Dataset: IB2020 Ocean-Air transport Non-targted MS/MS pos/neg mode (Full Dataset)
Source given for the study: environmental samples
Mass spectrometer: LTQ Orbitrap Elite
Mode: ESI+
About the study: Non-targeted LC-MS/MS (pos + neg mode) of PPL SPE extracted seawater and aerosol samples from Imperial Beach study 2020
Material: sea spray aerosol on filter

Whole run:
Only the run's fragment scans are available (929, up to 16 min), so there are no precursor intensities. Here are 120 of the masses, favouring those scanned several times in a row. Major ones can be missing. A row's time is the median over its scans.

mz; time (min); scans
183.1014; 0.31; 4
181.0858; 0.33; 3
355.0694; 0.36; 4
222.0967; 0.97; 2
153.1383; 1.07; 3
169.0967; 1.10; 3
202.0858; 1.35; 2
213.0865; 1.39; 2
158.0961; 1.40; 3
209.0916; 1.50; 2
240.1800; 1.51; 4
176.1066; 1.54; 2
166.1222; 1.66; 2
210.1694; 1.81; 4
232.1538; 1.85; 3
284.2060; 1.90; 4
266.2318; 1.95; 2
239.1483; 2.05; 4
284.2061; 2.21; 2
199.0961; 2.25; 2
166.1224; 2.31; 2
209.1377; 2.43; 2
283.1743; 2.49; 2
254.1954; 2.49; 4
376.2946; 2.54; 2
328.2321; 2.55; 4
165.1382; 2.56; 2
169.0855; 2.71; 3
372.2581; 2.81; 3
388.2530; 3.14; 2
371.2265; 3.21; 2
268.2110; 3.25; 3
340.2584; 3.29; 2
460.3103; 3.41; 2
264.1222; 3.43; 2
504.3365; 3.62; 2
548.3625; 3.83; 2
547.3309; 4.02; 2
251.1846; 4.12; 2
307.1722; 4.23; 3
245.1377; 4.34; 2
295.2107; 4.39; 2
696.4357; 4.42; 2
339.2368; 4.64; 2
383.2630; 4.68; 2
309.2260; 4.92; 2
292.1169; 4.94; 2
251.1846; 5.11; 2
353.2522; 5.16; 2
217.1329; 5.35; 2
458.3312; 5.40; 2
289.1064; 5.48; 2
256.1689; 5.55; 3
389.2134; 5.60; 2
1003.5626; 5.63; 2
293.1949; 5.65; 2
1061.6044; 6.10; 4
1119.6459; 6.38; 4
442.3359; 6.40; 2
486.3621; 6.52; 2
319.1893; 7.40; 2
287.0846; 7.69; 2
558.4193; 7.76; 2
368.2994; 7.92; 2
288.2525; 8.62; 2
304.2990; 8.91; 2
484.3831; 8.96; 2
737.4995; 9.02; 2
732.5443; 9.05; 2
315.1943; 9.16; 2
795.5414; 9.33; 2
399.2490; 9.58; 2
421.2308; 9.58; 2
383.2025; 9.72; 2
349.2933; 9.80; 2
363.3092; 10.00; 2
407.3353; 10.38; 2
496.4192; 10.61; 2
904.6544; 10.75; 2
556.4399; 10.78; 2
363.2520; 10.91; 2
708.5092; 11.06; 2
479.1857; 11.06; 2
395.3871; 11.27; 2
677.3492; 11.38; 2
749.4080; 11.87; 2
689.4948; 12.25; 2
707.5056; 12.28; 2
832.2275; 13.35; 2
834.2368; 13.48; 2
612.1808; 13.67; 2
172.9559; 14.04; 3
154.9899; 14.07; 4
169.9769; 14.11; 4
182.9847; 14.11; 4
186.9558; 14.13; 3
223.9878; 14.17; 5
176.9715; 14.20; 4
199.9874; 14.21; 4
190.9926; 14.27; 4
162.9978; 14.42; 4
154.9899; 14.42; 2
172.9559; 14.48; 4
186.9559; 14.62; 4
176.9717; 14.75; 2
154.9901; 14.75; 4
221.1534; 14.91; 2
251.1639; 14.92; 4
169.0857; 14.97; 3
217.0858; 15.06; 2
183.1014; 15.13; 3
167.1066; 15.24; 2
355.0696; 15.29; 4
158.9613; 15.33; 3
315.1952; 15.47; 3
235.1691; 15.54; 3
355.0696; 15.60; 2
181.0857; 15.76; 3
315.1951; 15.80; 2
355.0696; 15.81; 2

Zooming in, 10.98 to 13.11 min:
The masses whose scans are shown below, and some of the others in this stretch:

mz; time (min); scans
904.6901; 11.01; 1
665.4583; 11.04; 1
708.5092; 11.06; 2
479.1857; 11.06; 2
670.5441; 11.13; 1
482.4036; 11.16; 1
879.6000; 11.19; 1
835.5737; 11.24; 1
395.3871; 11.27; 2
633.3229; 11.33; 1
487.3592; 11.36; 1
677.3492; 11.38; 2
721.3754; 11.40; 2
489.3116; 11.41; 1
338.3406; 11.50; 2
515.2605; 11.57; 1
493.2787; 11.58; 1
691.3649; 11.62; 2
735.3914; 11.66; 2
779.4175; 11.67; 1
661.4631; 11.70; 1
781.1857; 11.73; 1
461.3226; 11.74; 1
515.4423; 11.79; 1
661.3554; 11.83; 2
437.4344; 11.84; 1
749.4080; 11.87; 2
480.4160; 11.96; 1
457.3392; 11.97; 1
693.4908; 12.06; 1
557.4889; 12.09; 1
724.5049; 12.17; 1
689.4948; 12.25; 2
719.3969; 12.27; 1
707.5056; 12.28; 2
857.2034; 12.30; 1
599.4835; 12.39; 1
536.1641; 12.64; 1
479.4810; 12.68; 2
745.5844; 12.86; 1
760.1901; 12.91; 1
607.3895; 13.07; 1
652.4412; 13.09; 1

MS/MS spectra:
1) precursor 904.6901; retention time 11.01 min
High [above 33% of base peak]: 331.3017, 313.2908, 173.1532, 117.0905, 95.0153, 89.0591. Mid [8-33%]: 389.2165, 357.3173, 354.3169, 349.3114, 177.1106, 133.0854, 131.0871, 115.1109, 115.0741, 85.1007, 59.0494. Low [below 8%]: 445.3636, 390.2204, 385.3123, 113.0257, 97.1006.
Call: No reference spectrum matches. Formula: undetermined. Small ions: 173.1532 C10H21O2+, 133.0854 C6H13O3+, 117.0905 C6H13O2+, 115.1109 C7H15O+, 97.1006 C7H13+, 89.0591 C4H9O2+, 85.1007 C6H13+, 59.0494 C3H7O+.

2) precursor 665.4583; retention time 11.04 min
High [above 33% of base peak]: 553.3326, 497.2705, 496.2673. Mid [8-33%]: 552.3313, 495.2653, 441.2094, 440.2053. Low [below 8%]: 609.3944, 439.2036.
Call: Ion formula probably C42H64O4P+. The selected precursor is its M+2 isotope peak.

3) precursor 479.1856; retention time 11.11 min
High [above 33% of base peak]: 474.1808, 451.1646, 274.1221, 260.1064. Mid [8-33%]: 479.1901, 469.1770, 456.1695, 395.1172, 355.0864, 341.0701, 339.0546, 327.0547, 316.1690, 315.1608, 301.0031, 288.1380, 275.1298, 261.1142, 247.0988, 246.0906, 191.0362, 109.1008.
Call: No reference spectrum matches. Formula: undetermined. Small ions: 109.1008 C8H13+.

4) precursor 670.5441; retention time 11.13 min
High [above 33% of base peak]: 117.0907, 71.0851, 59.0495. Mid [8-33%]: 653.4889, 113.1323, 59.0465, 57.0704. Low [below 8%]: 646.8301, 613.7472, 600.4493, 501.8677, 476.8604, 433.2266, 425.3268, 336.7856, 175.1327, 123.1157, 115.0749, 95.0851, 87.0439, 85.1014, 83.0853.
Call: Likely formula C35H72O10 ([M+NH4]+, ion C35H76NO10+). Confidence 0.88. Likely class: Organooxygen compounds. A better scan would help confirm this.
Chance of each structure for C35H72O10 [M+NH4]+:
- CCCCCCCCOCC(C)OCC(C)OCC(C)OCC(C)OCC(C)OCC(C)OCC(C)OCC(C)OCC(C)O (in silico), p=0.11
- something else, p=0.89
Peaks:
- 175.1327 C9H19O3+
- 123.1157 C9H15+
- 117.0907 C6H13O2+
- 115.0749 C6H11O2+
- 113.1323 C8H17+
- 95.0851 C7H11+
- 87.0439 C4H7O2+
- 85.1014 C6H13+
- 83.0853 C6H11+
- 71.0851 C5H11+
- 59.0495 C3H7O+
- 57.0704 C4H9+

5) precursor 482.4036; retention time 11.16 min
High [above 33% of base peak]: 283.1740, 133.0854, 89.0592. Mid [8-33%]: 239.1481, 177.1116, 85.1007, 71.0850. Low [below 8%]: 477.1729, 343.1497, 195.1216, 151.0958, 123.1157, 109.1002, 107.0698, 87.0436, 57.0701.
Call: Likely formula C25H52O7 ([M+NH4]+, ion C25H56NO7+). Confidence 0.88. Likely class: Organooxygen compounds.
Chance of each structure for C25H52O7 [M+NH4]+:
- CCCCCCCCCCCCCOCCOCCOCCOCCOCCOCCO, p=0.27
- CCCCCCCCCCCC(C)OCCOCCOCCOCCOCCOCCO (in silico), p=0.08
- something else, p=0.65
Peaks:
- 283.1740 C12H27O7+ (C13H29N lost)
- 239.1481 C10H23O6+
- 195.1216 C8H19O5+
- 151.0958 C6H15O4+
- 107.0698 C4H11O3+
- 85.1007 C6H13+
- 71.0850 C5H11+
- 57.0701 C4H9+

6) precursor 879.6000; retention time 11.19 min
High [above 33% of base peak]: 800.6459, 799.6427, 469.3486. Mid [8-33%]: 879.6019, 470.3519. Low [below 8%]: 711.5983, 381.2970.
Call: Ion formula probably C44H88NaO15+. Another ion of the same compound would help confirm this. Much of the strong signal is not assigned to this ion.

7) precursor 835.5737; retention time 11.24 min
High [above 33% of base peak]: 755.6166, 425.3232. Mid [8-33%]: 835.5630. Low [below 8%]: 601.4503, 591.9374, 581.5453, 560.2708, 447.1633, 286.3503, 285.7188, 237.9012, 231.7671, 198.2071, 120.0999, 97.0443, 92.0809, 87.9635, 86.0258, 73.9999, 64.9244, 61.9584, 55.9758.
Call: Ion formula probably C42H84NaO14+. Another ion of the same compound would help confirm this. Much of the strong signal is not assigned to this ion.

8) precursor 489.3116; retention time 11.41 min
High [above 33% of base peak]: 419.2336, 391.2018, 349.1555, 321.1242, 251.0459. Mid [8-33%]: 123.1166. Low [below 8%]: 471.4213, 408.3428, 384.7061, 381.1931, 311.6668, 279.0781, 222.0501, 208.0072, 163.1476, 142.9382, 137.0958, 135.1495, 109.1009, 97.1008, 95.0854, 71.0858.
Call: Likely formula C29H45O4P ([M+H]+, ion C29H46O4P+). Confidence 0.87. Likely class: Organic phosphoric acids and derivatives. A better scan would help confirm this.
Peaks:
- 419.2336 C24H36O4P+ (C5H10 lost)
- 391.2018 C22H32O4P+ (C7H14 lost)
- 349.1555 C19H26O4P+ (C10H20 lost)
- 321.1242 C17H22O4P+ (C12H24 lost)
- 251.0459 C12H12O4P+
- 137.0958 C9H13O+
- 123.1166 C9H15+
- 109.1009 C8H13+
- 97.1008 C7H13+
- 95.0854 C7H11+
- 71.0858 C5H11+

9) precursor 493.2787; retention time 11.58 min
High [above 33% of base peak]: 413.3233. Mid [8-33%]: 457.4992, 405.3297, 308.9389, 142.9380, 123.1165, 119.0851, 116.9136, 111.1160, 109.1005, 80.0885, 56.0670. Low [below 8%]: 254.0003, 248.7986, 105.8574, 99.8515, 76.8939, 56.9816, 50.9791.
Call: Ion formula probably C27H41O8+. A better scan would help confirm this.

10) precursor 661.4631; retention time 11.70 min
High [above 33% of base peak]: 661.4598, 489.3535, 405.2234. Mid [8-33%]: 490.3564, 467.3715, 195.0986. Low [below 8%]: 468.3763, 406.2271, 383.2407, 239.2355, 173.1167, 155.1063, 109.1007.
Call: Ion formula probably C37H66NaO8+.
Peaks:
- 661.4598 C37H66NaO8+ precursor
- 489.3535 C28H50NaO5+ (C9H16O3 lost)
- 467.3715 C28H51O5+ (C9H15NaO3 lost)
- 405.2234 C21H34NaO6+
- 383.2407 C21H35O6+
- 195.0986 C9H16NaO3+
- 173.1167 C9H17O3+
- 109.1007 C8H13+

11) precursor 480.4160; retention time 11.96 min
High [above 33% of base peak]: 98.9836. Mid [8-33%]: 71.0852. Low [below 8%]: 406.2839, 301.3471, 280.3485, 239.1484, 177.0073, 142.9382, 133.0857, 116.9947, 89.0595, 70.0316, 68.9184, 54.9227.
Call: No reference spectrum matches. Formula: undetermined. Small ions: 133.0857 C6H13O3+, 71.0852 C5H11+.

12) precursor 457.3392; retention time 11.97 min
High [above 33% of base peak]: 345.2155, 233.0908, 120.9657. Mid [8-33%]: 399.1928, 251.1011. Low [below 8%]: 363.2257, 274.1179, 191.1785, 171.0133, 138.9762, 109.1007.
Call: Likely Tris(2-ethylhexyl)phosphate, CCCCC(CC)COP(=O)(OCC(CC)CCCC)OCC(CC)CCCC (C24H51O4P, [M+Na]+). Confidence 0.84. Likely class: Organic phosphoric acids and derivatives.
Chance of each structure for C24H51O4P [M+Na]+:
- Tris(2-ethylhexyl)phosphate, CCCCC(CC)COP(=O)(OCC(CC)CCCC)OCC(CC)CCCC, p=0.84
- trioctyl phosphate, CCCCCCCCOP(=O)(OCCCCCCCC)OCCCCCCCC, p=0.05
- something else, p=0.11
Peaks:
- 345.2155 C16H35NaO4P+ (C8H16 lost)
- 233.0908 C8H19NaO4P+

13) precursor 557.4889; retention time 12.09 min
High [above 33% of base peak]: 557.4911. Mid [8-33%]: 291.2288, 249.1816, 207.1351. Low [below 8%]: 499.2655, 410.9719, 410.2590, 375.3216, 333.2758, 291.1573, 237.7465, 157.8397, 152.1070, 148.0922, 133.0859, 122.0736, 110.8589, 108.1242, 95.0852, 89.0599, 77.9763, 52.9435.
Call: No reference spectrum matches. Tentative formulas, best first: C35H66NaO3+, score 0.10. Small ions: 133.0859 C6H13O3+, 89.0599 C4H9O2+.

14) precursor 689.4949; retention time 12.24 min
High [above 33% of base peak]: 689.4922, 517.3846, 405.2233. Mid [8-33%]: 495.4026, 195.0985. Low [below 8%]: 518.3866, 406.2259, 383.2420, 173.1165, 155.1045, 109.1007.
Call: Ion formula probably C39H70NaO8+.
Peaks:
- 689.4922 C39H70NaO8+ precursor
- 517.3846 C30H54NaO5+ (C9H16O3 lost)
- 495.4026 C30H55O5+ (C9H15NaO3 lost)
- 405.2233 C21H34NaO6+
- 383.2420 C21H35O6+
- 195.0985 C9H16NaO3+
- 173.1165 C9H17O3+
- 109.1007 C8H13+

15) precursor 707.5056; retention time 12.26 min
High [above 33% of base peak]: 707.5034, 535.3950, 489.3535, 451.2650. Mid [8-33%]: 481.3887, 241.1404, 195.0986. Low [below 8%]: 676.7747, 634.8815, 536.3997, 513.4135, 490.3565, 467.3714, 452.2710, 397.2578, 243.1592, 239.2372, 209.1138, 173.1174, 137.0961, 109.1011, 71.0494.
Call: Likely formula C39H72O9 ([M+Na]+, ion C39H72NaO9+). Confidence 0.83. Likely class: Glycerolipids.
Peaks:
- 707.5034 C39H72NaO9+ precursor
- 535.3950 C30H56NaO6+ (C9H16O3 lost)
- 489.3535 C28H50NaO5+
- 467.3714 C28H51O5+
- 451.2650 C23H40NaO7+
- 397.2578 C22H37O6+
- 241.1404 C11H22NaO4+
- 209.1138 C10H18NaO3+
- 195.0986 C9H16NaO3+
- 137.0961 C9H13O+
- 109.1011 C8H13+

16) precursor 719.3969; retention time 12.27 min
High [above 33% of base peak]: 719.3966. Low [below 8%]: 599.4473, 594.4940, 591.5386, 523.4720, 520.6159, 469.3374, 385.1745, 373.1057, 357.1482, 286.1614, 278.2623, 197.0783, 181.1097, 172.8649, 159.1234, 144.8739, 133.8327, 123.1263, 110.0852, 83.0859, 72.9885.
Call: Ion formula probably C37H60NaO12+. A better scan would help confirm this.

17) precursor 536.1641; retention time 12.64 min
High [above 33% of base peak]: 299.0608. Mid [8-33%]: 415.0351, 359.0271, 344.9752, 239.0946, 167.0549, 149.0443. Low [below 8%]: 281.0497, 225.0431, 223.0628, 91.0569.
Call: Likely siloxane background ion. Confidence 0.95.

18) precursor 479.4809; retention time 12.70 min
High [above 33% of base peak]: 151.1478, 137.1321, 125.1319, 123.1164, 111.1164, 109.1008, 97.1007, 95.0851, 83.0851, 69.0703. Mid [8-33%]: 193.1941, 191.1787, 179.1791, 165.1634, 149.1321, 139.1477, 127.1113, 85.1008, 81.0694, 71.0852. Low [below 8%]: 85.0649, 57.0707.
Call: A weak lead: FA 32:1, C32H62O2, [M+H]+. Confidence 0.66.
Peaks:
- 193.1941 C14H25+
- 191.1787 C14H23+
- 179.1791 C13H23+
- 165.1634 C12H21+
- 151.1478 C11H19+
- 149.1321 C11H17+
- 139.1477 C10H19+
- 137.1321 C10H17+
- 127.1113 C8H15O+
- 125.1319 C9H17+
- 123.1164 C9H15+
- 111.1164 C8H15+
- 109.1008 C8H13+
- 97.1007 C7H13+
- 95.0851 C7H11+
- 85.1008 C6H13+
- 85.0649 C5H9O+
- 83.0851 C6H11+
- 81.0694 C6H9+
- 71.0852 C5H11+
- 69.0703 C5H9+

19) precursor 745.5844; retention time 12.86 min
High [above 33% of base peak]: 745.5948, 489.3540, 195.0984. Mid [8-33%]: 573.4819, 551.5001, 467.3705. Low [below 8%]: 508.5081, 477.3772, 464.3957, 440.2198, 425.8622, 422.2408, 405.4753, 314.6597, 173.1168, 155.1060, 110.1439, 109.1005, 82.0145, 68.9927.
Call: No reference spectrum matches. Formula: undetermined. Small ions: 173.1168 C9H17O3+, 155.1060 C9H15O2+.

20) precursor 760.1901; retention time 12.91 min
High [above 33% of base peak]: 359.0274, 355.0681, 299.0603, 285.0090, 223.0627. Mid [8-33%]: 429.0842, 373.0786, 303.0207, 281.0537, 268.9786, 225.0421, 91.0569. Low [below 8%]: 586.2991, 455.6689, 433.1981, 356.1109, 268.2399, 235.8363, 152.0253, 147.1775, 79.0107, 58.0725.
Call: Likely siloxane background ion. Confidence 0.95.

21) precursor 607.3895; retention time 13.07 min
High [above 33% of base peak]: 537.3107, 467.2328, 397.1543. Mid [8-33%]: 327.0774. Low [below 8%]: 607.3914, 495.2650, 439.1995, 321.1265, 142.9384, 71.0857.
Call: Likely formula C38H55O4P ([M+H]+, ion C38H56O4P+). Confidence 0.88. Likely class: Organic phosphoric acids and derivatives.
Chance of each structure for C38H55O4P [M+H]+:
- CCC(C)(C)c1ccc(OP(=O)(Oc2ccccc2)Oc2ccc(C(C)(C)CC)cc2C(C)(C)CC)c(C(C)(C)CC)c1 (in silico), p=0.10
- CCC(C)(C)c1ccc(OP(=O)(Oc2ccc(C(C)(C)CC)cc2)Oc2ccc(C(C)(C)CC)cc2C(C)(C)CC)cc1 (in silico), p=0.06
- something else, p=0.84
Peaks:
- 607.3914 C38H56O4P+ precursor
- 537.3107 C33H46O4P+ (C5H10 lost)
- 495.2650 C30H40O4P+ (C8H16 lost)
- 467.2328 C28H36O4P+ (C10H20 lost)
- 397.1543 C23H26O4P+
- 327.0774 C18H16O4P+

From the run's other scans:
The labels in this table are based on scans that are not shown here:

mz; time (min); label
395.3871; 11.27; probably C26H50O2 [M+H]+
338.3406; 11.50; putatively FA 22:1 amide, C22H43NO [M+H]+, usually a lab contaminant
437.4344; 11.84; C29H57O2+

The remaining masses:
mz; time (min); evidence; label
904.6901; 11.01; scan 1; unassigned
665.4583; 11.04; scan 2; perhaps an isotope peak of C42H64O4P+
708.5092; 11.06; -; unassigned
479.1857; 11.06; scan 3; unassigned
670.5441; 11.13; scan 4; probably C35H72O10 [M+NH4]+
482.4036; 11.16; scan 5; probably C25H52O7 [M+NH4]+
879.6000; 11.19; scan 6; tentatively C44H88NaO15+ (the spectrum may be mixed)
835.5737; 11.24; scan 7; tentatively C42H84NaO14+ (the spectrum may be mixed)
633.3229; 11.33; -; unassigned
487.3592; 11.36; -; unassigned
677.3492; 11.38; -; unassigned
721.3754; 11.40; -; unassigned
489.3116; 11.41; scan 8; probably C29H45O4P [M+H]+
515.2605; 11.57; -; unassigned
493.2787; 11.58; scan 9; tentatively C27H41O8+
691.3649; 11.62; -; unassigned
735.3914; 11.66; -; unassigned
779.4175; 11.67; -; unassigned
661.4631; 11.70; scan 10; tentatively C37H66NaO8+
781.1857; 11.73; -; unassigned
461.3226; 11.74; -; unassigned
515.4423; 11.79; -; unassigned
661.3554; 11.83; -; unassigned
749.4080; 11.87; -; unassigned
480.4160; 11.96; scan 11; unassigned
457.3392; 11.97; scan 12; likely Tris(2-ethylhexyl)phosphate, C24H51O4P [M+Na]+, usually a lab contaminant
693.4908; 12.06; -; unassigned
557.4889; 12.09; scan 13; unassigned
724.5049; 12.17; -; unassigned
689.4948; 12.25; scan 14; tentatively C39H70NaO8+
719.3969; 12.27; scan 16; tentatively C37H60NaO12+
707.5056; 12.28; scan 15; probably C39H72O9 [M+Na]+
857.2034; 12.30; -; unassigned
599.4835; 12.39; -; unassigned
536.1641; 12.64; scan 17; probably a siloxane background ion
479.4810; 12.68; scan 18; tentatively FA 32:1, C32H62O2 [M+H]+
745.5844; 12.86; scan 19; unassigned
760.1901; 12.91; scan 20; probably a siloxane background ion
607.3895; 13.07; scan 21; probably C38H55O4P [M+H]+
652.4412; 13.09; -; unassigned